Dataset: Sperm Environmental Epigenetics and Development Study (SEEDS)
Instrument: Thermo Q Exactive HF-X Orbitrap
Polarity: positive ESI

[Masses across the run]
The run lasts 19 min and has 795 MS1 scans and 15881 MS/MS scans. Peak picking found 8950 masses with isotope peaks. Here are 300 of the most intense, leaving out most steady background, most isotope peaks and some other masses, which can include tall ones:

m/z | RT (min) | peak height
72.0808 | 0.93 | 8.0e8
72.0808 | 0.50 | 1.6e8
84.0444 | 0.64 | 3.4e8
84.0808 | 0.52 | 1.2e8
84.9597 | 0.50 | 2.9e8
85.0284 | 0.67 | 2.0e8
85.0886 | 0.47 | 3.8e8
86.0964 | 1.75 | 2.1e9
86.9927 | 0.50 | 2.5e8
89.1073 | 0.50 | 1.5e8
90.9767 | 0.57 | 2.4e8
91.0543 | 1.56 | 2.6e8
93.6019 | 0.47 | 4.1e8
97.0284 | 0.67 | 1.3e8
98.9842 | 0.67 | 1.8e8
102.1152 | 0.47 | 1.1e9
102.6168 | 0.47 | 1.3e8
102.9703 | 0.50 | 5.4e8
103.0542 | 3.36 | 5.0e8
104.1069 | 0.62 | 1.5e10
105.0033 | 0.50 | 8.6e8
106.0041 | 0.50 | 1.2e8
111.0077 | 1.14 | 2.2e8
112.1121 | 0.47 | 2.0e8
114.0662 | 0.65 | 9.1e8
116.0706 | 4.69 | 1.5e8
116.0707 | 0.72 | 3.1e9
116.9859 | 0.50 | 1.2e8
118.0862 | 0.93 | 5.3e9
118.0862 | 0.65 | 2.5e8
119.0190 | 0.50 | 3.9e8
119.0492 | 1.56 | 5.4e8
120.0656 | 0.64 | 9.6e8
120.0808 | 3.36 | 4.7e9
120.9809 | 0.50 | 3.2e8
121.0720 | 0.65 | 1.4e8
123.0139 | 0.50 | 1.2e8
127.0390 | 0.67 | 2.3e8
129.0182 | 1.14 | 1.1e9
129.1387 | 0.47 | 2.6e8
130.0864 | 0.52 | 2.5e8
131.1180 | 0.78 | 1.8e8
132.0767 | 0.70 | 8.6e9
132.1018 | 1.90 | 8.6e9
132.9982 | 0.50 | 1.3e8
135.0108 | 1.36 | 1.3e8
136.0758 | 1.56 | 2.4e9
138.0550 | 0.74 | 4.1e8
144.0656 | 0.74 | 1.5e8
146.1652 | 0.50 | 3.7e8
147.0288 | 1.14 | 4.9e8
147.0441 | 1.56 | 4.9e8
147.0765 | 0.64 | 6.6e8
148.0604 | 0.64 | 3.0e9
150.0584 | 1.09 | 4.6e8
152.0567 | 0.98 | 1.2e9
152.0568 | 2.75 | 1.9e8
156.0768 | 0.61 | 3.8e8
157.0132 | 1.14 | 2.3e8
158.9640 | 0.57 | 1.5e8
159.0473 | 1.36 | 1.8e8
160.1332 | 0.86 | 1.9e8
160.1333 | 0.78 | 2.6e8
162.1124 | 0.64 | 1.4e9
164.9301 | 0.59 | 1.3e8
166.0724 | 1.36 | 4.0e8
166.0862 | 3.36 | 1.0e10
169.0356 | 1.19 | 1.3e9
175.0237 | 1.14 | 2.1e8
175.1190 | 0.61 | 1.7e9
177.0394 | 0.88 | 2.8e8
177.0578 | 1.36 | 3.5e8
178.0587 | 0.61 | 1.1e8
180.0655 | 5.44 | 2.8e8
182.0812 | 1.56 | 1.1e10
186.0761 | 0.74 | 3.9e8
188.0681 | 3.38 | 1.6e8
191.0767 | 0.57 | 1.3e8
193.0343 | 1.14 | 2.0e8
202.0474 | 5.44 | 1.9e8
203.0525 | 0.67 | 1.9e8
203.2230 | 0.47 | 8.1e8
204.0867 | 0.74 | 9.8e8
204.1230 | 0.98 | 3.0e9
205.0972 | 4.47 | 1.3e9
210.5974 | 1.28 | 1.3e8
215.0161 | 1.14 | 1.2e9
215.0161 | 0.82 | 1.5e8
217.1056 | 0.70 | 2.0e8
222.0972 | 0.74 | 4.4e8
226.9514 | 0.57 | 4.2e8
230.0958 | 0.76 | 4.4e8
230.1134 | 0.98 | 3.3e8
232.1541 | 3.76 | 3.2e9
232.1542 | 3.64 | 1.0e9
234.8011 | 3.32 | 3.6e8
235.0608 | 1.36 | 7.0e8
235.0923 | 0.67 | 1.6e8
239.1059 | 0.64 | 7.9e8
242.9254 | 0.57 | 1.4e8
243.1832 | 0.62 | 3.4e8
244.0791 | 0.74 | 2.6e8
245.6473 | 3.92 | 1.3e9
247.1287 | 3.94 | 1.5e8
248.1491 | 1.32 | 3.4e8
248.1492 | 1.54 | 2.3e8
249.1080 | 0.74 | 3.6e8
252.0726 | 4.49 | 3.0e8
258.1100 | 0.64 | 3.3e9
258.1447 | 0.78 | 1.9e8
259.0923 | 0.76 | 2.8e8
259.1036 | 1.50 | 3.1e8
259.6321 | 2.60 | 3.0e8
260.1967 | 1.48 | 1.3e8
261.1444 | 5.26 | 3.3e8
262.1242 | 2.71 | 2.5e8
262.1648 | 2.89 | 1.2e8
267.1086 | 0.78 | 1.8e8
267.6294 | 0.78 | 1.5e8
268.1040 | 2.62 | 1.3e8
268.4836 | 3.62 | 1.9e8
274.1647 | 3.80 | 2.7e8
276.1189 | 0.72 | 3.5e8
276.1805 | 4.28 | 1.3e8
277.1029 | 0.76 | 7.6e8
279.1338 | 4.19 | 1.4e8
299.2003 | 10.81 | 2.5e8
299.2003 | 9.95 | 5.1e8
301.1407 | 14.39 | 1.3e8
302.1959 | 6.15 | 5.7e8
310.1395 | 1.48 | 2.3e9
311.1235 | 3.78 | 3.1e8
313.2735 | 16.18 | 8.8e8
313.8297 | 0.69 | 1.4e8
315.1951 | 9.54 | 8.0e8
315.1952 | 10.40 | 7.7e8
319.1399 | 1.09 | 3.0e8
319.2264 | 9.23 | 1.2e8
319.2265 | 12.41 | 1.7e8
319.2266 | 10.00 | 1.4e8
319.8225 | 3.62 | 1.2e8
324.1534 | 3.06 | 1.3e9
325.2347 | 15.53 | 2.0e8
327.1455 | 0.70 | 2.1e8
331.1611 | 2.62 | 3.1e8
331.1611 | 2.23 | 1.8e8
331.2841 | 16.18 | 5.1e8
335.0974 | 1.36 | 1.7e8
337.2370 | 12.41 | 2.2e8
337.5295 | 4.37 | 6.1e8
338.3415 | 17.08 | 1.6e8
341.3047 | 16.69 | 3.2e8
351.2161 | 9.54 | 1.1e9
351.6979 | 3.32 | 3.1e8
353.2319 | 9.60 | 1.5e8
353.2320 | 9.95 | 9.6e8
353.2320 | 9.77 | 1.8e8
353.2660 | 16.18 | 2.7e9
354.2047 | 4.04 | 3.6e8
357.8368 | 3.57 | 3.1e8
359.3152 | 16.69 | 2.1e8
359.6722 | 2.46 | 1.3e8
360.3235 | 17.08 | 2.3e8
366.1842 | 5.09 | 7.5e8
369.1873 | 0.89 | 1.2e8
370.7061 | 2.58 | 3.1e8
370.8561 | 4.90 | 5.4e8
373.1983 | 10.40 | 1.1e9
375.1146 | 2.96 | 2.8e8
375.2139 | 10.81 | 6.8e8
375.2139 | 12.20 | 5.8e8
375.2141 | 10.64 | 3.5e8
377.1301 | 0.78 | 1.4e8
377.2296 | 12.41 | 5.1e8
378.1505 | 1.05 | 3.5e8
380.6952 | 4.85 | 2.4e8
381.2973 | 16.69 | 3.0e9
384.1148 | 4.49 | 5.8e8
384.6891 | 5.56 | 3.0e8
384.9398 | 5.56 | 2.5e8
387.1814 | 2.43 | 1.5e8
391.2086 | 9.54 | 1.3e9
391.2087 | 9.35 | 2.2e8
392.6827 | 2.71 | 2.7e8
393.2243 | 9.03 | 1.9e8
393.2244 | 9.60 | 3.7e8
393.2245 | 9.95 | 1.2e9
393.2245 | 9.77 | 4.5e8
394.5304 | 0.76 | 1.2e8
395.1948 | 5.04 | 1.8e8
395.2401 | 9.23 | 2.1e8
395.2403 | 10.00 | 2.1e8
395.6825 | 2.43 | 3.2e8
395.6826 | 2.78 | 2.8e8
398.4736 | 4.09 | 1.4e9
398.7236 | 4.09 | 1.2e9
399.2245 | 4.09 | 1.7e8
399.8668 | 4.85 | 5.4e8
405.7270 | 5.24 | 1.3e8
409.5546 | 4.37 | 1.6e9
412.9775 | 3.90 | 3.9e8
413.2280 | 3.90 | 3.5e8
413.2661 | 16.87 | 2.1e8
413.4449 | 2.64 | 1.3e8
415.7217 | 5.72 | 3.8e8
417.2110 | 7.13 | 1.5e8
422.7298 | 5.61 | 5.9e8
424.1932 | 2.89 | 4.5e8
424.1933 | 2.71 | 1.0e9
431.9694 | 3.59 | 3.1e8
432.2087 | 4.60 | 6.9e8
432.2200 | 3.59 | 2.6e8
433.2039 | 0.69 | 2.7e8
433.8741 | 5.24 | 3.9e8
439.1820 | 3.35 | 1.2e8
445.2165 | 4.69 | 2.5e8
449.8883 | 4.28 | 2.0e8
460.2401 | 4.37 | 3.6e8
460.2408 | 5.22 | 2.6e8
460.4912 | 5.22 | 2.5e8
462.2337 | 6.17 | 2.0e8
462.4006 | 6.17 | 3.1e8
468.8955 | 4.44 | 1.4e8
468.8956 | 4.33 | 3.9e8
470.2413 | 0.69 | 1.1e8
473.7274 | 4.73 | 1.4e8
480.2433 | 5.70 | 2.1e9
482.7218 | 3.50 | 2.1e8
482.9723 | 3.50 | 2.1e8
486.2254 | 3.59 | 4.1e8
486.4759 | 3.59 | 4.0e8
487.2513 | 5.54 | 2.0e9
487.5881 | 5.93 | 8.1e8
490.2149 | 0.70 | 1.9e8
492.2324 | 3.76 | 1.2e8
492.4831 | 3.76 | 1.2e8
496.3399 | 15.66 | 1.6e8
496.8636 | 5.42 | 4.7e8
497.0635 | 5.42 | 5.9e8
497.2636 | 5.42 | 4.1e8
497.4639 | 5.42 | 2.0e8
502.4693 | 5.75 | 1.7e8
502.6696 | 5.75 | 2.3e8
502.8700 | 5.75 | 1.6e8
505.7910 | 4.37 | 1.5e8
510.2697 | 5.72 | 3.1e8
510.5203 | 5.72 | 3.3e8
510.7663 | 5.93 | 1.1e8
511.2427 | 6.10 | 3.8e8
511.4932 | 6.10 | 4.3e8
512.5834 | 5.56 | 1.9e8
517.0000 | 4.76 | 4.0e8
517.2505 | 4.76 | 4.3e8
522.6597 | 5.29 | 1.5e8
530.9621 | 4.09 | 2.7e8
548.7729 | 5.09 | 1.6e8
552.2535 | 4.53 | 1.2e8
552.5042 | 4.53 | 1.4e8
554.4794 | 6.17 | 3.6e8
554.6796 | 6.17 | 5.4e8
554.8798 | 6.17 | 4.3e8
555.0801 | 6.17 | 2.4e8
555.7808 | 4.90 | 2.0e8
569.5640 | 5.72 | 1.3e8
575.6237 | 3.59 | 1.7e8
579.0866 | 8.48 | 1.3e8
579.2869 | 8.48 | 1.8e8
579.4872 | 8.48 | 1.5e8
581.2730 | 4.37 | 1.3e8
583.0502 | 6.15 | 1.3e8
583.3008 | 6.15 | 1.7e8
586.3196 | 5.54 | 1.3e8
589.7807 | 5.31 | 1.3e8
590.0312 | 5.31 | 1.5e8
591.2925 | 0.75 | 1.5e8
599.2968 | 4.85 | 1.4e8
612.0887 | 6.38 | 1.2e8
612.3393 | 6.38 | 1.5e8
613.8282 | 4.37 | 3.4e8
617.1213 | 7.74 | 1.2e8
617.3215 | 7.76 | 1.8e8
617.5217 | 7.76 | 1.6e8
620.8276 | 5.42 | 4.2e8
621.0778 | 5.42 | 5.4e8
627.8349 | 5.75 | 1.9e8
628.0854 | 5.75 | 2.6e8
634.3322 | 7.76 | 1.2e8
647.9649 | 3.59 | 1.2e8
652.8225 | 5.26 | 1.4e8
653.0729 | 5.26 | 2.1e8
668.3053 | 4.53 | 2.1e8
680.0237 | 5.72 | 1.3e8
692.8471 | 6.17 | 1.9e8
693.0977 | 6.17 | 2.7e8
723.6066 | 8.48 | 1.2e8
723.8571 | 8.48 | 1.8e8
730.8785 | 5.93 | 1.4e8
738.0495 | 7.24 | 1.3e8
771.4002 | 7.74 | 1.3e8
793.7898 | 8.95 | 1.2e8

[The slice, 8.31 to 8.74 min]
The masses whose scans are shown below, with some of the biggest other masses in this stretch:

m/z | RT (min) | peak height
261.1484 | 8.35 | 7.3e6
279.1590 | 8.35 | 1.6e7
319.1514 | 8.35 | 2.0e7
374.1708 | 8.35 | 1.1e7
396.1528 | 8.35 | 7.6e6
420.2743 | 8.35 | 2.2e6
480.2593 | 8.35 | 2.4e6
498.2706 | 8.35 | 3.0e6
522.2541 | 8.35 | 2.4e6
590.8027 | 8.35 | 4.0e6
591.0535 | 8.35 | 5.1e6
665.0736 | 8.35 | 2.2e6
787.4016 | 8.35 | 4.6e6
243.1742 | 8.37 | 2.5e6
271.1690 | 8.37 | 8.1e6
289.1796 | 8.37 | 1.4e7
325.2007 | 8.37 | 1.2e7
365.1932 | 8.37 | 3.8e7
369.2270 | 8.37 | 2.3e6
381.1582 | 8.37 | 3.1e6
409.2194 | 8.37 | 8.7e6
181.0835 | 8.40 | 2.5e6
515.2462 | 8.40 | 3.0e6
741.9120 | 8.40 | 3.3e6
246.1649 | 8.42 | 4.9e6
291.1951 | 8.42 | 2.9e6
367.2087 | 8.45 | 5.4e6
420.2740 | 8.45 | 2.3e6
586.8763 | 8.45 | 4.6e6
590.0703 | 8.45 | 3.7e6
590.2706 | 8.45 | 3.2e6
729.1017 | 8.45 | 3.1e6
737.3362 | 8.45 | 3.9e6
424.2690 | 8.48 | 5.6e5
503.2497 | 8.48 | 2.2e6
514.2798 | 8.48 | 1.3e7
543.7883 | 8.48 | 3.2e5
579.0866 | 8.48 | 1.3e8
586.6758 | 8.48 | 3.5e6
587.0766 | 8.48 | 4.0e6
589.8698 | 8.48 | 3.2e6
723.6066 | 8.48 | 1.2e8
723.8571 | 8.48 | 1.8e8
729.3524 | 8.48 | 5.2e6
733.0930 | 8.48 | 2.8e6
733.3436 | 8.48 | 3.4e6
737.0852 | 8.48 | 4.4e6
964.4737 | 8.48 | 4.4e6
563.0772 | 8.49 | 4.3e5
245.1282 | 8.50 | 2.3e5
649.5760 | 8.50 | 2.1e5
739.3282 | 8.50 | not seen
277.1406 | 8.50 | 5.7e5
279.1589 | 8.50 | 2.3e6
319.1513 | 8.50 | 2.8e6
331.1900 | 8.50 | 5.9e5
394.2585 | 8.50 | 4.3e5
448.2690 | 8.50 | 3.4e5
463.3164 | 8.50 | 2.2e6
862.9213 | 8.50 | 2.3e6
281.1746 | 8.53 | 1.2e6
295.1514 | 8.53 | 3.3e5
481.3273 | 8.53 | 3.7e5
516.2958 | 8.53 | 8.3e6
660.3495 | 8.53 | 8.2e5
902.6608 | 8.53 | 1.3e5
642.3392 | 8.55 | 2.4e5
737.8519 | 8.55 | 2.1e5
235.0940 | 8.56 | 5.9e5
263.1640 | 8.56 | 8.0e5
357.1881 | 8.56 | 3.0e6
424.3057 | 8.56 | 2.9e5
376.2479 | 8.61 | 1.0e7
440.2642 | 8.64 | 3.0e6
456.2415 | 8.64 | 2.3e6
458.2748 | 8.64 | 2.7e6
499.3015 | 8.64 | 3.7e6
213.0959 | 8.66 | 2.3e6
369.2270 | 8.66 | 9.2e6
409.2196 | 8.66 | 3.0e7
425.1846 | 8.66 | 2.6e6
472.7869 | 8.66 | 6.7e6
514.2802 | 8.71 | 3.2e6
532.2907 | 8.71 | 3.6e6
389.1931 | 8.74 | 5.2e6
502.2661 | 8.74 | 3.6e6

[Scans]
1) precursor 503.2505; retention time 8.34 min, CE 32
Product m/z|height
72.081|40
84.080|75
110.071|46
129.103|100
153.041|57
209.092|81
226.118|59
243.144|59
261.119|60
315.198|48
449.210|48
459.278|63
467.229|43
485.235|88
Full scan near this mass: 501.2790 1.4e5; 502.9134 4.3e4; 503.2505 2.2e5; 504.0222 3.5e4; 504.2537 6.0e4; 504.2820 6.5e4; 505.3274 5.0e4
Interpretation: Precursor loses 2 H2O to 467.229. Small ions: 110.071 C5H8N3+, 84.080 C5H10N+, 72.081 C4H10N+. Commonly read as 110.071 (histidine immonium), 84.080 (lysine or pipecolate immonium), though other structures fit. No confident formula. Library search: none.

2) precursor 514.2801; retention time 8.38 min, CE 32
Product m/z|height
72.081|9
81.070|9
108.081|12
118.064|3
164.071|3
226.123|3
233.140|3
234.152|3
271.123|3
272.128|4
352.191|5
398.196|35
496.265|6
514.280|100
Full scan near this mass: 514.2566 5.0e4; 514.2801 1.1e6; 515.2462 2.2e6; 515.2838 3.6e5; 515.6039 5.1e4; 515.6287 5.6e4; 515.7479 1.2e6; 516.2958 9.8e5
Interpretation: Tentative composition C29H40NO7+. Confidence 0.81.
Annotated peaks:
  514.280 C29H40NO7+ precursor
  398.196 C23H28NO5+
  352.191 C22H26NO3+
  272.128 C16H18NO3+
  226.123 C15H16NO+
  164.071 C9H10NO2+
  118.064 C8H8N+
  108.081 C7H10N+
  81.070 C6H9+
  72.081 C4H10N+

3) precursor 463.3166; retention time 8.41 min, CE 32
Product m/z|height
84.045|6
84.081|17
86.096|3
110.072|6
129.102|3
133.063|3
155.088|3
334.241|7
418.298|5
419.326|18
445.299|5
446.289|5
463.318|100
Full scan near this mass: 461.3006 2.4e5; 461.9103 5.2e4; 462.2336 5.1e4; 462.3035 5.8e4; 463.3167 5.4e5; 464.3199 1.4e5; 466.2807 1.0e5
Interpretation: Tentative composition C26H43N2O5+. Confidence 0.83.
Annotated peaks:
  463.318 C26H43N2O5+ precursor
  446.289 C26H40NO5+ (NH3 lost)
  419.326 C25H43N2O3+ (CO2 lost)
  334.241 C23H30N2+•
  129.102 C6H13N2O+
  86.096 C5H12N+
  84.081 C5H10N+
  84.045 C4H6NO+

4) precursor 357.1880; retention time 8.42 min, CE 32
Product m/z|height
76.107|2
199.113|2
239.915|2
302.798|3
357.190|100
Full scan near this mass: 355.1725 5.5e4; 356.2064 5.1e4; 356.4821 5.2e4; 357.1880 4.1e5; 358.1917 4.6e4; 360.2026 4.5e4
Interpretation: Tentative composition C16H30NaO7+. A better scan would help confirm this.

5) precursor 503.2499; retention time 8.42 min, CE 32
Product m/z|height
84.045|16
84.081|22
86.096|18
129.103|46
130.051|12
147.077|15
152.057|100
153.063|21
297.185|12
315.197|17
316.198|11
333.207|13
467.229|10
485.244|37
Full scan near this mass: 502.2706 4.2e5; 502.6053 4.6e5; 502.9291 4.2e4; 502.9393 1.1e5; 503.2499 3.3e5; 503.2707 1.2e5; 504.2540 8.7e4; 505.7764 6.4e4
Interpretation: Small ions: 129.103 C6H13N2O+, 86.096 C5H12N+, 84.081 C5H10N+, 84.045 C4H6NO+. Commonly read as 86.096 (leucine or isoleucine immonium), 84.081 (lysine or pipecolate immonium), 84.045 (glutamate or glutamine fragment), though other structures fit. No confident formula. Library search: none. The spectrum may be mixed.

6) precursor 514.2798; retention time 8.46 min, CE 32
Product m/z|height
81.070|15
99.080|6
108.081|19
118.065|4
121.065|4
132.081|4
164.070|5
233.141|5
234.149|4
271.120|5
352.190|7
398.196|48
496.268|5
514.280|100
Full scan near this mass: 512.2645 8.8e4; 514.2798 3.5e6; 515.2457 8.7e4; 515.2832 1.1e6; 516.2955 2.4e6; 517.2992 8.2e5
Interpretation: Tentative composition C29H40NO7+. Confidence 0.81.
Annotated peaks:
  514.280 C29H40NO7+ precursor
  496.268 C29H38NO6+ (H2O lost)
  398.196 C23H28NO5+
  352.190 C22H26NO3+
  234.149 C14H20NO2+
  164.070 C9H10NO2+
  132.081 C9H10N+
  121.065 C8H9O+
  118.065 C8H8N+
  108.081 C7H10N+
  99.080 C6H11O+
  81.070 C6H9+

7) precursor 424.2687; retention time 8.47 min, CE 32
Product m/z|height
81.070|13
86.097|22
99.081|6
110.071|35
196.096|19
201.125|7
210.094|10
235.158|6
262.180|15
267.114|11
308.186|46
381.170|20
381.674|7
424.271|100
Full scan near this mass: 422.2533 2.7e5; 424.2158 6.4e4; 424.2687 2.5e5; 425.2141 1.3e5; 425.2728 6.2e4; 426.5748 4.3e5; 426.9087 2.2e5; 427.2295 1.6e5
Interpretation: Tentative composition C23H38NO6+. A better scan would help confirm this.

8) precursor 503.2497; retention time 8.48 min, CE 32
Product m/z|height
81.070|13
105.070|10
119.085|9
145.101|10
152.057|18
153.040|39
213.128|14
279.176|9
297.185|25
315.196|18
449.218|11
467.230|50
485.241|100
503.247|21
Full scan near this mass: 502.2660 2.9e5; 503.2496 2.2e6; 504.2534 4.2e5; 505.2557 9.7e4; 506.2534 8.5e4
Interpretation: Precursor loses H2O to 485.241, 2 H2O to 467.230, 3 H2O to 449.218. Small ions: 145.101 C11H13+, 119.085 C9H11+, 105.070 C8H9+, 81.070 C6H9+. No confident formula. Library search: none.

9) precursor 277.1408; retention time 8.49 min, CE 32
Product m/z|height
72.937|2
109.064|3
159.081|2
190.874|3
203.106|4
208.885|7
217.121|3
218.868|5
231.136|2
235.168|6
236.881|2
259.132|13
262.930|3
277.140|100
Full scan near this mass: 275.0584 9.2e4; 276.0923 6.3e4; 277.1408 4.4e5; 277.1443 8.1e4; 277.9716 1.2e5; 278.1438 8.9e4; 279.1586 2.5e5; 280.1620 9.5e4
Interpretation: Reads as inorganic or metal-containing ion. A better scan would help confirm this. Confidence 0.78.

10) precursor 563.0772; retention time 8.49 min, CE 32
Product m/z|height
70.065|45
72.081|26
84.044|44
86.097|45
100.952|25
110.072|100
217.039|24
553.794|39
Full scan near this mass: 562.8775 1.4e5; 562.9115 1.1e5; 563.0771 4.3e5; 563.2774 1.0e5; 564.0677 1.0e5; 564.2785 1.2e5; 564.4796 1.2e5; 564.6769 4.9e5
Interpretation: Small ions: 86.097 C5H12N+, 84.044 C4H6NO+, 72.081 C4H10N+, 70.065 C4H8N+. Commonly read as 86.097 (leucine or isoleucine immonium), 84.044 (glutamate or glutamine fragment), 70.065 (proline immonium), though other structures fit. No confident formula. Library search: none. The spectrum may be mixed.

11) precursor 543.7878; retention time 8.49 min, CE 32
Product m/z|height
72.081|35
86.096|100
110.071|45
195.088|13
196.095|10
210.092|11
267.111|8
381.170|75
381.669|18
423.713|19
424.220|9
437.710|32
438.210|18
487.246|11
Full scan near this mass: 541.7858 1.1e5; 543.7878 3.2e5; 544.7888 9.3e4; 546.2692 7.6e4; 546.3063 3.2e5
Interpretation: Small ions: 110.071 C5H8N3+, 86.096 C5H12N+, 72.081 C4H10N+. Commonly read as 110.071 (histidine immonium), 86.096 (leucine or isoleucine immonium), though other structures fit. No confident formula. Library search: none.

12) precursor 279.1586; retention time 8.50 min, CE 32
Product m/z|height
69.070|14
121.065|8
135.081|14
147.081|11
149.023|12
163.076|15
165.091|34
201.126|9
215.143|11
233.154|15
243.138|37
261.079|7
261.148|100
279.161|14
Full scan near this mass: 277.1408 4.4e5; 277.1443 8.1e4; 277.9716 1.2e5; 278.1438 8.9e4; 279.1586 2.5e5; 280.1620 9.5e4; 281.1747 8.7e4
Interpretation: Likely formula C16H22O4 ([M+H]+, ion C16H23O4+). Confidence 0.84.
Annotated peaks:
  279.161 C16H23O4+ precursor
  261.148 C16H21O3+ (H2O lost)
  243.138 C16H19O2+ (2 H2O lost)
  233.154 C15H21O2+ (CH2O2 lost)
  215.143 C15H19O+ (CH2O2 + H2O lost)
  165.091 C10H13O2+
  163.076 C10H11O2+
  149.023 C8H5O3+
  147.081 C10H11O+
  135.081 C9H11O+
  121.065 C8H9O+
  69.070 C5H9+
Ranked candidates for C16H22O4 [M+H]+:
  7-oxobrefeldin A, CC1CCCC=CC2CC(=O)CC2C(O)C=CC(=O)O1: 0.06
  CC1=C(C)C(=O)C(CCCCCCC(=O)O)=C(C)C1=O: 0.05
  other: 0.89

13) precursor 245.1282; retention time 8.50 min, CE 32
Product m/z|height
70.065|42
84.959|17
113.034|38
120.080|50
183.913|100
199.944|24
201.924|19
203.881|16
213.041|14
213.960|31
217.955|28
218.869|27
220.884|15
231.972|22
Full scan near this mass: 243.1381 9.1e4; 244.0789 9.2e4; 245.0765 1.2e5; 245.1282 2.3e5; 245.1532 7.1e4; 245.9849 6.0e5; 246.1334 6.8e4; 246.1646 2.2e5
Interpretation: Small ions: 113.034 C4H5N2O2+, 70.065 C4H8N+. Commonly read as 70.065 (proline immonium), though other structures fit. No confident formula. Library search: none.

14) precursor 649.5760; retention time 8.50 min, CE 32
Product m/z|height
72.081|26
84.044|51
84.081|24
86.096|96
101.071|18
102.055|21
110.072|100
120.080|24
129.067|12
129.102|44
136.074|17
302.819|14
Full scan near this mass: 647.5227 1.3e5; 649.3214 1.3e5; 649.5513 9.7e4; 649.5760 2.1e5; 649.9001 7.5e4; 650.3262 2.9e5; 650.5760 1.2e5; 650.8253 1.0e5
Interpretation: Small ions: 129.067 C5H9N2O2+, 120.080 C8H10N+, 110.072 C5H8N3+, 102.055 C4H8NO2+, 101.071 C4H9N2O+, 86.096 C5H12N+, 84.081 C5H10N+, 84.044 C4H6NO+, 72.081 C4H10N+. Commonly read as 120.080 (phenylalanine immonium), 110.072 (histidine immonium), 86.096 (leucine or isoleucine immonium), though other structures fit. No confident formula. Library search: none. The spectrum may be mixed.

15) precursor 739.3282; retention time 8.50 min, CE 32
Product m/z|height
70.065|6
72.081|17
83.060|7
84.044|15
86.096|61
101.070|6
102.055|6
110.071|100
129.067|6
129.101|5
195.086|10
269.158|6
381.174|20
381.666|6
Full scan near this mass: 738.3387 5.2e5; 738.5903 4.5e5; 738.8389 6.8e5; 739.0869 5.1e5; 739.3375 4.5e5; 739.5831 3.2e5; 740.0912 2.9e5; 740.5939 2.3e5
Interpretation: Small ions: 110.071 C5H8N3+, 102.055 C4H8NO2+, 86.096 C5H12N+, 84.044 C4H6NO+, 83.060 C4H7N2+, 72.081 C4H10N+, 70.065 C4H8N+. Commonly read as 110.071 (histidine immonium), 86.096 (leucine or isoleucine immonium), 84.044 (glutamate or glutamine fragment), though other structures fit. No confident formula. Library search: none.

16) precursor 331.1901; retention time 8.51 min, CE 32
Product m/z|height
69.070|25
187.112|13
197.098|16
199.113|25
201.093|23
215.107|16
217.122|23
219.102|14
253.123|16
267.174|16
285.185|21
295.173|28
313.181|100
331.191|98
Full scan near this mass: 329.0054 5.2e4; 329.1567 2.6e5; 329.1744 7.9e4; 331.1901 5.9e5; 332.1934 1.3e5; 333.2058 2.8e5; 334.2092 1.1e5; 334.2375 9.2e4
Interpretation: Ion formula C20H27O4+; adduct and structure open. Confidence 0.99.
Annotated peaks:
  331.191 C20H27O4+ precursor
  313.181 C20H25O3+ (H2O lost)
  285.185 C19H25O2+ (CH2O2 lost)
  267.174 C19H23O+ (CH2O2 + H2O lost)
  253.123 C17H17O2+
  219.102 C13H15O3+
  217.122 C14H17O2+
  215.107 C14H15O2+
  187.112 C13H15O+
  69.070 C5H9+

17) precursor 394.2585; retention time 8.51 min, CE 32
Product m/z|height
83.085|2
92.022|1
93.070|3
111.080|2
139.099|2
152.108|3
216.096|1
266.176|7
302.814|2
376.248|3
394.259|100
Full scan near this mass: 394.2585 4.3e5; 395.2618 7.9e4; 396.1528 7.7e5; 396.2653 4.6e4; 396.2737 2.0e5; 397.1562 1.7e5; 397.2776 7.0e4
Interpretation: Ion formula C22H36NO5+; adduct and structure open. Confidence 0.98.
Annotated peaks:
  394.259 C22H36NO5+ precursor
  376.248 C22H34NO4+ (H2O lost)
  266.176 C15H24NO3+
  152.108 C9H14NO+
  111.080 C7H11O+
  93.070 C7H9+
  83.085 C6H11+

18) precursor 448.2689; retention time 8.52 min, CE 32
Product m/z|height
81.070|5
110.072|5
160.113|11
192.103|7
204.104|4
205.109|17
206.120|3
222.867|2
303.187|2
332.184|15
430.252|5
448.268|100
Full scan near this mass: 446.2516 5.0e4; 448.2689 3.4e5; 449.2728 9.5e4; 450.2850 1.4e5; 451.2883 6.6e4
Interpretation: Tentative composition C25H38NO6+. Another ion of the same compound would help confirm this. Confidence 0.56.
Annotated peaks:
  448.268 C25H38NO6+ precursor
  205.109 C12H15NO2+•
  192.103 C11H14NO2+
  160.113 C11H14N+
  81.070 C6H9+

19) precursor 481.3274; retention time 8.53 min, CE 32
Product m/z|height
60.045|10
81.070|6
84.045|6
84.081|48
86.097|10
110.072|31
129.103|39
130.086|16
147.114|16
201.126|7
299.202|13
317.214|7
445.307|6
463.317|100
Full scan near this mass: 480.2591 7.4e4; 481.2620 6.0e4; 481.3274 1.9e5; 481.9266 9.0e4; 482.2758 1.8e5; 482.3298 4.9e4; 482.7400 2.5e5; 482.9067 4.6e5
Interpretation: Ion formula C26H45N2O6+; adduct and structure open. Confidence 0.97.
Annotated peaks:
  463.317 C26H43N2O5+ (H2O lost)
  445.307 C26H41N2O4+ (2 H2O lost)
  147.114 C6H15N2O2+
  130.086 C6H12NO2+
  129.103 C6H13N2O+
  86.097 C5H12N+
  84.081 C5H10N+
  84.045 C4H6NO+
  81.070 C6H9+
  60.045 C2H6NO+

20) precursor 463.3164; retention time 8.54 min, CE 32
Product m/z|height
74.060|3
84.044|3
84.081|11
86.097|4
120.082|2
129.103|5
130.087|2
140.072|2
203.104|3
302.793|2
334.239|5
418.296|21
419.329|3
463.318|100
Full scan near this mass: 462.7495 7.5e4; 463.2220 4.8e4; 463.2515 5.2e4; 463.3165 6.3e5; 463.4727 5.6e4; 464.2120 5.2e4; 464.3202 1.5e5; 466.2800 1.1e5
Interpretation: Tentative composition C26H43N2O5+. A better scan would help confirm this. Confidence 0.73.
Annotated peaks:
  463.318 C26H43N2O5+ precursor
  418.296 C25H40NO4+ (CH3NO lost)
  334.239 C20H32NO3+
  140.072 C7H10NO2+
  130.087 C6H12NO2+
  129.103 C6H13N2O+
  120.082 C8H10N+
  86.097 C5H12N+
  84.081 C5H10N+
  84.044 C4H6NO+
  74.060 C3H8NO+

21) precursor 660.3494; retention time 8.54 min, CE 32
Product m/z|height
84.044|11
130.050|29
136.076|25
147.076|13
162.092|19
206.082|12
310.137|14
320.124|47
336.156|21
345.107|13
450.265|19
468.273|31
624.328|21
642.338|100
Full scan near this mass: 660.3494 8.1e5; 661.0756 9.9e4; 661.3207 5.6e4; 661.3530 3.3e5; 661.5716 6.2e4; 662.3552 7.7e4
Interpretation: Precursor loses H2O to 642.338, 2 H2O to 624.328. Tentative formulas, best first: C40H48F2NO5+ 0.65; C34H50N3O10+ 0.35. Assuming C40H48F2NO5+: peaks explained: 642.338 C40H46F2NO4+, 624.328 C40H44F2NO3+, 468.273 C28H38NO5+, 336.156 C22H20F2N+, 320.124 C21H16F2N+, 206.082 C8H13FNO4+, 136.076 C8H10NO+, 130.050 C5H8NO3+, 84.044 C4H6NO+. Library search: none.

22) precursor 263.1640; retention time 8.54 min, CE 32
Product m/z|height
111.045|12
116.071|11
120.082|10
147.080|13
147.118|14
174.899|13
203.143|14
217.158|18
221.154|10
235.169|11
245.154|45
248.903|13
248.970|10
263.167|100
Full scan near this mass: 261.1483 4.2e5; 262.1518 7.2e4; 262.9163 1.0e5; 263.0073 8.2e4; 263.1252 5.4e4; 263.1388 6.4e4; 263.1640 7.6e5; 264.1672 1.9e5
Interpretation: Precursor loses H2O to 245.154, CO to 235.169, CH2O2 to 217.158, C2H4O2 to 203.143. No confident formula. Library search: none.

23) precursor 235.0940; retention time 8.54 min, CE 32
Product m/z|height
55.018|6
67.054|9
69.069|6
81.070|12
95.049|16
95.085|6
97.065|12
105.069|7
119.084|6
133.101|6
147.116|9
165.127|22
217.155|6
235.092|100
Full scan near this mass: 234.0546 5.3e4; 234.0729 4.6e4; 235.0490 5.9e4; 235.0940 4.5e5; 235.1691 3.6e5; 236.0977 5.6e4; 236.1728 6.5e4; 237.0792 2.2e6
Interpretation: Small ions: 133.101 C10H13+, 105.069 C8H9+, 97.065 C6H9O+, 95.085 C7H11+, 95.049 C6H7O+, 81.070 C6H9+, 69.069 C5H9+, 67.054 C5H7+, 55.018 C3H3O+. No confident formula. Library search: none. The spectrum may be mixed.

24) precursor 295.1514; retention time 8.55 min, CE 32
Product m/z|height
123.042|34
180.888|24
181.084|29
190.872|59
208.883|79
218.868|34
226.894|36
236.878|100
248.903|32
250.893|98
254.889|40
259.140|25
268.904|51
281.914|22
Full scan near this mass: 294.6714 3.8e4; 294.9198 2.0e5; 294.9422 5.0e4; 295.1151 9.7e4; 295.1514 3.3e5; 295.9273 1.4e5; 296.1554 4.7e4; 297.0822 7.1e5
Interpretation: Reads as inorganic or metal-containing ion. A better scan would help confirm this. Confidence 0.78. The spectrum may be mixed.

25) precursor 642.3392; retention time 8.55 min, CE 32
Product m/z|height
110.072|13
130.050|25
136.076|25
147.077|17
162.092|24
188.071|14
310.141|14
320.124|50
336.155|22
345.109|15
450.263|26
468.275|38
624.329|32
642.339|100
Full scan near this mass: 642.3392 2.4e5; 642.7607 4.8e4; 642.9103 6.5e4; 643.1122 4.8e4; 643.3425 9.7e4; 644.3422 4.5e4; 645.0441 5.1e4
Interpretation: Precursor loses H2O to 624.329. Small ions: 147.077 C5H11N2O3+, 136.076 C8H10NO+, 130.050 C5H8NO3+. Commonly read as 136.076 (tyrosine immonium), though other structures fit. Tentative formulas, best first: C34H48N3O9+ 0.27. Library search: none.

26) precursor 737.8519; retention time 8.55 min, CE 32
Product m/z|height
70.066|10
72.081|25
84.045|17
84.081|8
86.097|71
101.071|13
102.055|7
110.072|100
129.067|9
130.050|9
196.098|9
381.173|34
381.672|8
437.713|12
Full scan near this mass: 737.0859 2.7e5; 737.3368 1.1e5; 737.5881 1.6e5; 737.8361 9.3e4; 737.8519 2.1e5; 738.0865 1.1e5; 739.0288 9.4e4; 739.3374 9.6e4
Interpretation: Small ions: 130.050 C5H8NO3+, 110.072 C5H8N3+, 102.055 C4H8NO2+, 101.071 C4H9N2O+, 86.097 C5H12N+, 84.081 C5H10N+, 84.045 C4H6NO+, 72.081 C4H10N+, 70.066 C4H8N+. Commonly read as 110.072 (histidine immonium), 86.097 (leucine or isoleucine immonium), 84.045 (glutamate or glutamine fragment), though other structures fit. No confident formula. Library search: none. The spectrum may be mixed.

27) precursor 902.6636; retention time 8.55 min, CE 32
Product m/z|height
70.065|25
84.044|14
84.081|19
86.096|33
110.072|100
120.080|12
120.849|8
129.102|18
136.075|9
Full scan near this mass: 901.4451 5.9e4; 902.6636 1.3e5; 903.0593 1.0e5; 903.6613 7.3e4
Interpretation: Small ions: 120.080 C8H10N+, 86.096 C5H12N+, 84.081 C5H10N+, 84.044 C4H6NO+, 70.065 C4H8N+. Commonly read as 86.096 (leucine or isoleucine immonium), 84.081 (lysine or pipecolate immonium), 70.065 (proline immonium), though other structures fit. No confident formula. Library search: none.

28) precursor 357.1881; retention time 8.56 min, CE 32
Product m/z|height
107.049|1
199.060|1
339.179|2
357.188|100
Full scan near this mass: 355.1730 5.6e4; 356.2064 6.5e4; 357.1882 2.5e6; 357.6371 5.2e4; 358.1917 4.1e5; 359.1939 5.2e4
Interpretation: Tentative composition C16H30NaO7+. Confidence 0.68.
Annotated peaks:
  357.188 C16H30NaO7+ precursor
  339.179 C16H28NaO6+ (H2O lost)
  107.049 C7H7O+

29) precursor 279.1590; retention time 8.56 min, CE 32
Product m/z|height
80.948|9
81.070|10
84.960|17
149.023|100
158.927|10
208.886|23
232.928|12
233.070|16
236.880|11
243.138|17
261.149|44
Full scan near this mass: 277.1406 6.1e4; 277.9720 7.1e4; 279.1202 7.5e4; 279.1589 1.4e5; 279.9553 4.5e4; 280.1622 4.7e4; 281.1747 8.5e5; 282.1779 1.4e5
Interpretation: Ion formula C16H23O4+; adduct and structure open. Confidence 1.00. Class: Benzene and substituted derivatives.
Annotated peaks:
  261.149 C16H21O3+ (H2O lost)
  243.138 C16H19O2+ (2 H2O lost)
  149.023 C8H5O3+
  81.070 C6H9+
Ranked candidates for C16H22O4 [M+H]+:
  Dibutyl phthalate, CCCCOC(=O)c1ccccc1C(=O)OCCCC: 0.22
  Diisobutyl phthalate, CC(C)COC(=O)c1ccccc1C(=O)OCC(C)C: 0.05
  other: 0.73

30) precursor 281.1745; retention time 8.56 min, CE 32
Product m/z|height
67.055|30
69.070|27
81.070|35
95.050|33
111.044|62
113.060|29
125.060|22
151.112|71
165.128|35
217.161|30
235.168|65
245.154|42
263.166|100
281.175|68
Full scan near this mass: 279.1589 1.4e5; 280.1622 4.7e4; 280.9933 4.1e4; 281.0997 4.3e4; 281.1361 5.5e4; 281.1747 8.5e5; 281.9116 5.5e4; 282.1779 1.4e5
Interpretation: Ion formula C16H25O4+; adduct and structure open. Confidence 1.00.
Annotated peaks:
  281.175 C16H25O4+ precursor
  245.154 C16H21O2+ (2 H2O lost)
  165.128 C11H17O+
  151.112 C10H15O+
  125.060 C7H9O2+
  113.060 C6H9O2+
  111.044 C6H7O2+
  95.050 C6H7O+
  81.070 C6H9+
  69.070 C5H9+
  67.055 C5H7+

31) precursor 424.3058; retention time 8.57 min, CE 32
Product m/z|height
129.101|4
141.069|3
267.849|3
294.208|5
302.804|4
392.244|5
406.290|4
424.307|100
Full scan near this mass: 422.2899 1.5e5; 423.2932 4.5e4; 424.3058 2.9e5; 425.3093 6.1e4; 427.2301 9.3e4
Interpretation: Tentative composition C24H42NO5+.

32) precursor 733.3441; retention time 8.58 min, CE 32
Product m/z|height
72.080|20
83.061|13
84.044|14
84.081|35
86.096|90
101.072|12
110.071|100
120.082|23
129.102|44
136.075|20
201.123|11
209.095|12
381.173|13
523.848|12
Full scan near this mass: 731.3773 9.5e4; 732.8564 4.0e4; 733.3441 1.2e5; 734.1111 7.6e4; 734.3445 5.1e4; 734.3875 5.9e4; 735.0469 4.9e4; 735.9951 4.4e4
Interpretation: Small ions: 129.102 C6H13N2O+, 110.071 C5H8N3+, 86.096 C5H12N+, 84.081 C5H10N+, 84.044 C4H6NO+, 83.061 C4H7N2+, 72.080 C4H10N+. Commonly read as 110.071 (histidine immonium), 86.096 (leucine or isoleucine immonium), 84.081 (lysine or pipecolate immonium), though other structures fit. No confident formula. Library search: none.

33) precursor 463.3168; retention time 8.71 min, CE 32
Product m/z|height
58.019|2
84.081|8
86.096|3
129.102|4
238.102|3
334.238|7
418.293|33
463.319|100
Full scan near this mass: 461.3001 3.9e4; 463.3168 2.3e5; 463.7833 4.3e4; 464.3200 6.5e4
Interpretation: Small ions: 129.102 C6H13N2O+, 84.081 C5H10N+. Commonly read as 84.081 (lysine or pipecolate immonium), though other structures fit. No confident formula. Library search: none.

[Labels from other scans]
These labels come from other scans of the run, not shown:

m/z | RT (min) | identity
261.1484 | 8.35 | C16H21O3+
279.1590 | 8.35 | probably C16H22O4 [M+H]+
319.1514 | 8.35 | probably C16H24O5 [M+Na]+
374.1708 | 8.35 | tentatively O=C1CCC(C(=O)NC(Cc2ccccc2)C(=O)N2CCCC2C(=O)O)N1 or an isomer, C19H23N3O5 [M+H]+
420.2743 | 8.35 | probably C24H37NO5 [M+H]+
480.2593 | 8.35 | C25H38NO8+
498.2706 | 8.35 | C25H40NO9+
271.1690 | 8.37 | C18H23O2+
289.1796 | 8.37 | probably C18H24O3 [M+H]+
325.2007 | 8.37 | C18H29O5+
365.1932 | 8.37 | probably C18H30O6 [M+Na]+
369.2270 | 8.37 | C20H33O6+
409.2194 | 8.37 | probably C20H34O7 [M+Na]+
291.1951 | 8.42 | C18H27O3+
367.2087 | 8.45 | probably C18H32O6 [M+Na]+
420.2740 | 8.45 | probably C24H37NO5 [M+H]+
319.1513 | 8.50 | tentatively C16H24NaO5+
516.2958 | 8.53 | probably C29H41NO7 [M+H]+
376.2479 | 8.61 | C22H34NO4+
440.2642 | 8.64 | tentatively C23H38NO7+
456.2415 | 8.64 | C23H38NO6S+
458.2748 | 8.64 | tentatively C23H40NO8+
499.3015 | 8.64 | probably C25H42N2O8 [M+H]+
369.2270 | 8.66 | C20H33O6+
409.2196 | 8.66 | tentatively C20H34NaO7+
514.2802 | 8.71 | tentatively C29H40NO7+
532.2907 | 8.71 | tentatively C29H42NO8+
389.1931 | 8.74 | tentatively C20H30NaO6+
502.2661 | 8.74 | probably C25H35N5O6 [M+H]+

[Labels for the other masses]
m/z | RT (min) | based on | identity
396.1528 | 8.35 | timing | probably [M+Na]+ of the molecule that gives 374.1708 (C19H23N3O5)
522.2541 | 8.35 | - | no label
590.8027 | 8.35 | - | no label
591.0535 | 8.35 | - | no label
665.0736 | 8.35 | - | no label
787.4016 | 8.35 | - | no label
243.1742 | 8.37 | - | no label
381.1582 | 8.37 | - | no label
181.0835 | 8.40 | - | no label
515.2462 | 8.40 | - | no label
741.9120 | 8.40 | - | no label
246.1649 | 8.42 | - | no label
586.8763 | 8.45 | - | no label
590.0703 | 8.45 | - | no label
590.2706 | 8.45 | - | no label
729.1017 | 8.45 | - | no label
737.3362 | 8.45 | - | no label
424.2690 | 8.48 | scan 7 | tentatively C23H38NO6+
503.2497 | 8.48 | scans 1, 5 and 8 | no label
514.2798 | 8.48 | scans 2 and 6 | tentatively C29H40NO7+
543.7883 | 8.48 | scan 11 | no label
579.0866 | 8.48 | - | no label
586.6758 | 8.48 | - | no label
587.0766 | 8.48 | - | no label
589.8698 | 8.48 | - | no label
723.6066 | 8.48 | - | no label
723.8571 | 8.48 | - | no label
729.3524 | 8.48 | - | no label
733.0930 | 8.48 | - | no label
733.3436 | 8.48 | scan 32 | no label
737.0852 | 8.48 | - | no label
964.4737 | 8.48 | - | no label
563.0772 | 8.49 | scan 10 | no label
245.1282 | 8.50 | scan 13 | no label
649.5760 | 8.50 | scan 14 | no label
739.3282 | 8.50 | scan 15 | no label
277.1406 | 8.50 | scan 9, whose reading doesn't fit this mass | no label
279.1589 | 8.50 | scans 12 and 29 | probably C16H22O4 [M+H]+
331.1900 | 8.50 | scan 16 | C20H27O4+
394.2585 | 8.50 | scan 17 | C22H36NO5+
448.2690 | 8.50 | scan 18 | tentatively C25H38NO6+
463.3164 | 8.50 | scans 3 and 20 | tentatively C26H43N2O5+
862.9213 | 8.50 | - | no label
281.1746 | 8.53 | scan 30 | C16H25O4+
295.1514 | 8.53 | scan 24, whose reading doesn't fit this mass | no label
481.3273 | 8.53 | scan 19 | C26H45N2O6+
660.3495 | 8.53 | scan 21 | no label
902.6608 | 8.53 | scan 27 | no label
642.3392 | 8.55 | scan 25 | no label
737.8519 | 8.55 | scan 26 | no label
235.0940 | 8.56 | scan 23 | no label
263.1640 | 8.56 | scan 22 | no label
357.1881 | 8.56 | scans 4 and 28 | tentatively C16H30NaO7+
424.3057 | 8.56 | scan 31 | tentatively C24H42NO5+
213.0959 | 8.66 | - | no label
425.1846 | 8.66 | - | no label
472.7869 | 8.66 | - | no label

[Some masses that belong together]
- At 8.35 min, 2 masses probably come from one molecule, tentatively O=C1CCC(C(=O)NC(Cc2ccccc2)C(=O)N2CCCC2C(=O)O)N1 or an isomer (C19H23N3O5): 374.1708 [M+H]+ and 396.1528 [M+Na]+.